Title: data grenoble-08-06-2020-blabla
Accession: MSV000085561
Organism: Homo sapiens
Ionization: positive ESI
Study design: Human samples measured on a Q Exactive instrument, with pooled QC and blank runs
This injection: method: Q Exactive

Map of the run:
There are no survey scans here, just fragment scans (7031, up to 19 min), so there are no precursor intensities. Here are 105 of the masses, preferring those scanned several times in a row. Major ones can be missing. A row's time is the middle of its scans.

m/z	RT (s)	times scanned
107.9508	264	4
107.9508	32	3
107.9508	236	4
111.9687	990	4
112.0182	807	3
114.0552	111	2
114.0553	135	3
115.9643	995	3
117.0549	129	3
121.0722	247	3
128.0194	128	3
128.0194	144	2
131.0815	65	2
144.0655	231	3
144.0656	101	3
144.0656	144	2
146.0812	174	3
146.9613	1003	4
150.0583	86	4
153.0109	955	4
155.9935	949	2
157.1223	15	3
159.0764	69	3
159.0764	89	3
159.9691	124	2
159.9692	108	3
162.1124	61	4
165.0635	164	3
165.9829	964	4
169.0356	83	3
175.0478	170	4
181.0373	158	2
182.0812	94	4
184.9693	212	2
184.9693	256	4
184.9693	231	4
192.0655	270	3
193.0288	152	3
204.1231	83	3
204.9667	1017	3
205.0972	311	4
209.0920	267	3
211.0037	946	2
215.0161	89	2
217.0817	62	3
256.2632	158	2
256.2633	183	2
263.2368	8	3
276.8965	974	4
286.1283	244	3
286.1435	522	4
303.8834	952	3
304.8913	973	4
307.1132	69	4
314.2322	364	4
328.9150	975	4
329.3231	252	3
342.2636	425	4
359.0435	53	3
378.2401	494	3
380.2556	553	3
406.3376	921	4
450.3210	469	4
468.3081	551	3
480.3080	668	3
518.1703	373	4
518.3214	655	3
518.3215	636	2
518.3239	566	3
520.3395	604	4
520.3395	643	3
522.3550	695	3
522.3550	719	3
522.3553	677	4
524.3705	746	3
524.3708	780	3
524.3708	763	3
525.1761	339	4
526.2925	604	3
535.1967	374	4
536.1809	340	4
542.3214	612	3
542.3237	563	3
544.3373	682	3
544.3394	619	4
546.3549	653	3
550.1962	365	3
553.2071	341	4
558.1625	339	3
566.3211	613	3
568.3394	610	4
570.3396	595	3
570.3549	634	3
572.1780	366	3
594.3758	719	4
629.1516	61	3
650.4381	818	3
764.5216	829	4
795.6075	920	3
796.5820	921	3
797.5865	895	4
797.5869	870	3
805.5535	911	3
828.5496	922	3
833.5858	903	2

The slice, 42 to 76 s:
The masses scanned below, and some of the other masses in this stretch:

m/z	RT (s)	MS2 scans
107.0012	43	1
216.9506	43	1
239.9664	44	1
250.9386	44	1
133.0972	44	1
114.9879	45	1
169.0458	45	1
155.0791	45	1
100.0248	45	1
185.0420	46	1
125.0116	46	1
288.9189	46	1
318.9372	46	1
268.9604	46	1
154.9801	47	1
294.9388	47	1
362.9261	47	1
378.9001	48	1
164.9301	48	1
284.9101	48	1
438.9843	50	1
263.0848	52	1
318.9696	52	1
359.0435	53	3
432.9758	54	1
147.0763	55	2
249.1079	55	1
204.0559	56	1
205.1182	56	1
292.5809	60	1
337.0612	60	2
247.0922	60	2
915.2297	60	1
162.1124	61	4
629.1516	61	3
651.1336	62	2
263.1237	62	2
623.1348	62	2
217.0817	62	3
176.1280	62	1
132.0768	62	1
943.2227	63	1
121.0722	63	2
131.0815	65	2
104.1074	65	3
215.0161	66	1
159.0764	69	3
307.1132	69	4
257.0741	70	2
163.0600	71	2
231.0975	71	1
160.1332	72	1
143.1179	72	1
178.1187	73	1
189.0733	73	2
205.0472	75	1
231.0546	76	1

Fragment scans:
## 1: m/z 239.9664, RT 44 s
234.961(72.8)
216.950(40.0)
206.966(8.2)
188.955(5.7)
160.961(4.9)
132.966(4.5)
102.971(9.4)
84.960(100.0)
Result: Reads as inorganic or metal-containing ion.

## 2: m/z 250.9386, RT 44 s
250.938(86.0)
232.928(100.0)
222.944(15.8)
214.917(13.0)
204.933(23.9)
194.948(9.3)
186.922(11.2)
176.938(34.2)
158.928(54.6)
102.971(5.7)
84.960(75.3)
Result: Reads as inorganic or metal-containing ion.

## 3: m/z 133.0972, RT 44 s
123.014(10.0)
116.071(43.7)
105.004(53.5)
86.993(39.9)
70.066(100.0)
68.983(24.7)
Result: Likely Ornithine, NCCCC(N)C(=O)O (C5H12N2O2, [M+H]+). Likely class: Carboxylic acids and derivatives.
Assigned peaks:
  70.066 = C4H8N+ loss of CH5NO2
  116.071 = C5H10NO2+ loss of NH3
Candidates for C5H12N2O2 [M+H]+, with the chance of each:
  Ornithine, NCCCC(N)C(=O)O, p=0.84
  not listed, p=0.16

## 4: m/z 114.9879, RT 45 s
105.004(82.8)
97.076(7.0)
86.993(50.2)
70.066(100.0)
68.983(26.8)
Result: Reads as magnesium adduct ion (MgC2H3O4+).

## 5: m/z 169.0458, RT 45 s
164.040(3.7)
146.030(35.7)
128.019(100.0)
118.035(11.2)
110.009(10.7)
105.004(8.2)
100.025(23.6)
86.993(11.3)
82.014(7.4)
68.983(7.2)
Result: Reads as magnesium adduct ion (MgC5H9N2O3+).

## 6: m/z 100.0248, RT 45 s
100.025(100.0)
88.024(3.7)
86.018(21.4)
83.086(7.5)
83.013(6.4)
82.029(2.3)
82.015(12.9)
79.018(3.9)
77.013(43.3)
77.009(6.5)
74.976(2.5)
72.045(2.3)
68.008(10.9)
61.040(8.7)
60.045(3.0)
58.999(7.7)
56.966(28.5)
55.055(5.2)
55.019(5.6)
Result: Precursor loses H2O to 82.015.

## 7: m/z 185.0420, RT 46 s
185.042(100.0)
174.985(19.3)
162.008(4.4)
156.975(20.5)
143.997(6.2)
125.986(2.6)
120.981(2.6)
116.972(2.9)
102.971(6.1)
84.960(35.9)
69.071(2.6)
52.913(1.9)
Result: Best ion formula, uncertain: C6H10NaO5+. This ion alone may not settle the call.

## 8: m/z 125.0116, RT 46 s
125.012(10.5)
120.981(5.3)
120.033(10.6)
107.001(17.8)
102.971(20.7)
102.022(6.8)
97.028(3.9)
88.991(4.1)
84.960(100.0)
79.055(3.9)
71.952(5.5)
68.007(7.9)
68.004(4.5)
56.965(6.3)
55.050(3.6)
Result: Reads as inorganic or metal-containing ion.

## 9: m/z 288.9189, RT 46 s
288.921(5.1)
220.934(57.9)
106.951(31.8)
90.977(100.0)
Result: Reads as inorganic or metal-containing ion.

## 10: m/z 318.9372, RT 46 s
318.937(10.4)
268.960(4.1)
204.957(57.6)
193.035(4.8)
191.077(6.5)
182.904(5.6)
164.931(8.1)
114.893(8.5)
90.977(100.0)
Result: Reads as inorganic or metal-containing ion.

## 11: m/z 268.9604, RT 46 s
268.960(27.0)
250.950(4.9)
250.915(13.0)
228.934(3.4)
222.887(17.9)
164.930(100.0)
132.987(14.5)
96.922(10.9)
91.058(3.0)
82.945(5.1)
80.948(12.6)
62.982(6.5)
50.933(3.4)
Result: Reads as inorganic or metal-containing ion.

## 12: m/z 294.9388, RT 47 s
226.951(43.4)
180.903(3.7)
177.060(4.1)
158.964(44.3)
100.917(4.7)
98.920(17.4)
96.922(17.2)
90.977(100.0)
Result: Reads as salt cluster ion.

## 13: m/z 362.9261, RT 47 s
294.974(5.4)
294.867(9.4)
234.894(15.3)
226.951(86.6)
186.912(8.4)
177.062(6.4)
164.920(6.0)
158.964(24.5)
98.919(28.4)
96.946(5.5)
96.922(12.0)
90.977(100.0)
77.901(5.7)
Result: Reads as salt cluster ion.

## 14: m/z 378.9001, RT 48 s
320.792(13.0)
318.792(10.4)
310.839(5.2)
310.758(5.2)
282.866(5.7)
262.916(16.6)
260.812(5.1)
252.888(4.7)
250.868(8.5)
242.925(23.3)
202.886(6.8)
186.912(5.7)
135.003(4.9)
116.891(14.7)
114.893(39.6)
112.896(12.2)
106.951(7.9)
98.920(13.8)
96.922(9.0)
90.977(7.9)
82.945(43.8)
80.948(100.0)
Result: Reads as inorganic or metal-containing ion.

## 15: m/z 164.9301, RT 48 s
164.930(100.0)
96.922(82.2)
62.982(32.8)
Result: Reads as inorganic or metal-containing ion. A better scan would help confirm this.

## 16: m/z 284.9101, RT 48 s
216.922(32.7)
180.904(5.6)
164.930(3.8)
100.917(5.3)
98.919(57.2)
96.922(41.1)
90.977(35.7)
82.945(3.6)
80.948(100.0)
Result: Reads as inorganic or metal-containing ion.

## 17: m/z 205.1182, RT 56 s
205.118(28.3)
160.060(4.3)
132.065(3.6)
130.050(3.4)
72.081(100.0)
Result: Ion C8H17N2O4+, likely [M+H]+ of C8H16N2O4; structure open. Likely class: Carboxylic acids and derivatives.
Assigned peaks:
  72.081 = C4H10N+
  160.060 = C6H10NO4+ loss of C2H7N
  205.118 = precursor
Candidates for C8H16N2O4 [M+H]+, with the chance of each:
  2-[carboxymethyl-[2-(dimethylamino)ethyl]amino]acetic acid, CN(C)CCN(CC(=O)O)CC(=O)O, p=0.19
  not listed, p=0.81

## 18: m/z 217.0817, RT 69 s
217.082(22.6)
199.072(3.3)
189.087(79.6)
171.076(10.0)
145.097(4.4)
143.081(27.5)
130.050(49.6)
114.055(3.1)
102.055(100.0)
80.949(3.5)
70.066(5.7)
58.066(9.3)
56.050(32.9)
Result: The ion is C8H13N2O5+. Likely class: Carboxylic acids and derivatives.
Assigned peaks:
  56.050 = C3H6N+
  58.066 = C3H8N+
  70.066 = C4H8N+
  102.055 = C4H8NO2+
  130.050 = C5H8NO3+ loss of C3H5NO2
  143.081 = C6H11N2O2+ loss of C2H2O3
  145.097 = C6H13N2O2+ loss of C2O3
  171.076 = C7H11N2O3+ loss of CH2O2
  189.087 = C7H13N2O4+ loss of CO
  217.082 = precursor

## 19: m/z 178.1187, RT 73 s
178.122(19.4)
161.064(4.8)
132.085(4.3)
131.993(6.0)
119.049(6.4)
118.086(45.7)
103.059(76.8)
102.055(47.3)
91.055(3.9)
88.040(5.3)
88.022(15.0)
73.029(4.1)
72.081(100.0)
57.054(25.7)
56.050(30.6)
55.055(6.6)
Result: The ion is C6H16N3O3+. Likely class: Carboxylic acids and derivatives.
Assigned peaks:
  55.055 = C4H7+
  56.050 = C3H6N+
  72.081 = C4H10N+
  73.029 = C3H5O2+
  88.040 = C3H6NO2+ loss of C3H10N2O
  102.055 = C4H8NO2+ loss of C2H8N2O
  118.086 = C5H12NO2+ loss of CH4N2O
Candidates for C6H12N2O3 [M+NH4]+, with the chance of each:
  N-carbamoyl-valine, CC(C)C(NC(N)=O)C(=O)O, p=0.38
  not listed, p=0.62

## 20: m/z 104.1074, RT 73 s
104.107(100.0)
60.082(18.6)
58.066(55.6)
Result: The ion is C5H14NO+. Likely class: Organonitrogen compounds.
Assigned peaks:
  58.066 = C3H8N+ loss of C2H6O
  60.082 = C3H10N+ loss of C2H4O
  104.107 = precursor

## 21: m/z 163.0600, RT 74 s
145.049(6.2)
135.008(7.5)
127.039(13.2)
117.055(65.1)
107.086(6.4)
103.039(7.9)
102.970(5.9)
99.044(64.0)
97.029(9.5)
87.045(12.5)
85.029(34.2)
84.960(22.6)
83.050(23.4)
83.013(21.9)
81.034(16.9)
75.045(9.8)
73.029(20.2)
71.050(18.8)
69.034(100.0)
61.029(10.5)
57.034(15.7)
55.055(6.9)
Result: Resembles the [M+H-H2O]+ spectrum of Mannitol (OCC(O)C(O)C(O)C(O)CO, m/z 165.0757); the precursor differs by -H2. Ion formula C6H11O5+. The formula is firmer than the structure.
Assigned peaks:
  57.034 = C3H5O+
  61.029 = C2H5O2+
  69.034 = C4H5O+ loss of C2H6O4
  71.050 = C4H7O+ loss of C2H4O4
  73.029 = C3H5O2+ loss of C3H6O3
  75.045 = C3H7O2+ loss of C3H4O3
  81.034 = C5H5O+
  83.013 = C4H3O2+
  83.050 = C5H7O+ loss of CH4O4
  85.029 = C4H5O2+ loss of C2H6O3
  87.045 = C4H7O2+ loss of C2H4O3
  97.029 = C5H5O2+
  99.044 = C5H7O2+ loss of CH2O2 + H2O
  103.039 = C4H7O3+ loss of C2H4O2
  117.055 = C5H9O3+ loss of CH2O2
  127.039 = C6H7O3+ loss of 2 H2O
  145.049 = C6H9O4+ loss of H2O

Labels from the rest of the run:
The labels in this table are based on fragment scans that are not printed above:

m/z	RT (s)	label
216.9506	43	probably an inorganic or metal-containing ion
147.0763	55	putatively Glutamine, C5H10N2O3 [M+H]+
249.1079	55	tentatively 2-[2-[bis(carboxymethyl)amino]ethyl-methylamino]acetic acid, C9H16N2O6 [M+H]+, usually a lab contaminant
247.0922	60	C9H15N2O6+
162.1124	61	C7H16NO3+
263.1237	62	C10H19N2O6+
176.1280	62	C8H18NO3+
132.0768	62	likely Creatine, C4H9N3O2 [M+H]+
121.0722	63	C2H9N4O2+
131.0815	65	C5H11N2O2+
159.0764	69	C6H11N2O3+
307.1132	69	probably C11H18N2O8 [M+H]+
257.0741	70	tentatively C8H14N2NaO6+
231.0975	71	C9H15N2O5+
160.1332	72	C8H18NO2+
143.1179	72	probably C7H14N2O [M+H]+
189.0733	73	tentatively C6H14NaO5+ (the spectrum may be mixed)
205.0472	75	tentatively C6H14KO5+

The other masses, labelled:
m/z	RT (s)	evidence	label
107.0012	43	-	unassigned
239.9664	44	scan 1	probably an inorganic or metal-containing ion
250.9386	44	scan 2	probably an inorganic or metal-containing ion
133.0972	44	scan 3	likely Ornithine, C5H12N2O2 [M+H]+
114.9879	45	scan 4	probably a magnesium adduct ion
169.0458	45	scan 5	probably a magnesium adduct ion
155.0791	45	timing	probably [M+Na]+ of the molecule that gives 133.0972 (likely Ornithine)
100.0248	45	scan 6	unassigned
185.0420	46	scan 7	tentatively C6H10NaO5+
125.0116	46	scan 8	probably an inorganic or metal-containing ion
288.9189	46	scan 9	probably an inorganic or metal-containing ion
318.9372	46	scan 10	probably an inorganic or metal-containing ion
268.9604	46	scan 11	probably an inorganic or metal-containing ion
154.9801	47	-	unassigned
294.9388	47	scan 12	probably a salt cluster ion
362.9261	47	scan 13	probably a salt cluster ion
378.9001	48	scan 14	probably an inorganic or metal-containing ion
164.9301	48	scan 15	probably an inorganic or metal-containing ion
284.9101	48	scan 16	probably an inorganic or metal-containing ion
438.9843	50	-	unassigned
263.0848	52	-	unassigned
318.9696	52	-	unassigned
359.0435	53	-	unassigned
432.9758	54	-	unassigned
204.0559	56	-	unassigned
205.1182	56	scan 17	probably C8H16N2O4 [M+H]+
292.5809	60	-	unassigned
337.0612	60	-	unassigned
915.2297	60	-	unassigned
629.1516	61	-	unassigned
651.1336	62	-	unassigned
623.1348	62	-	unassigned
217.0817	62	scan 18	C8H13N2O5+
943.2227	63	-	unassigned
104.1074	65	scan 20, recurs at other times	C5H14NO+ (perhaps background, or a peak's tail)
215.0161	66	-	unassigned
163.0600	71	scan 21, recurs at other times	C6H11O5+ (perhaps background, or a peak's tail)
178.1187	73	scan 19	C6H16N3O3+
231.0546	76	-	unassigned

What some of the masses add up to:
- At 44 s, 2 masses probably come from one molecule, likely Ornithine (C5H12N2O2): 133.0972 [M+H]+ and 155.0791 [M+Na]+.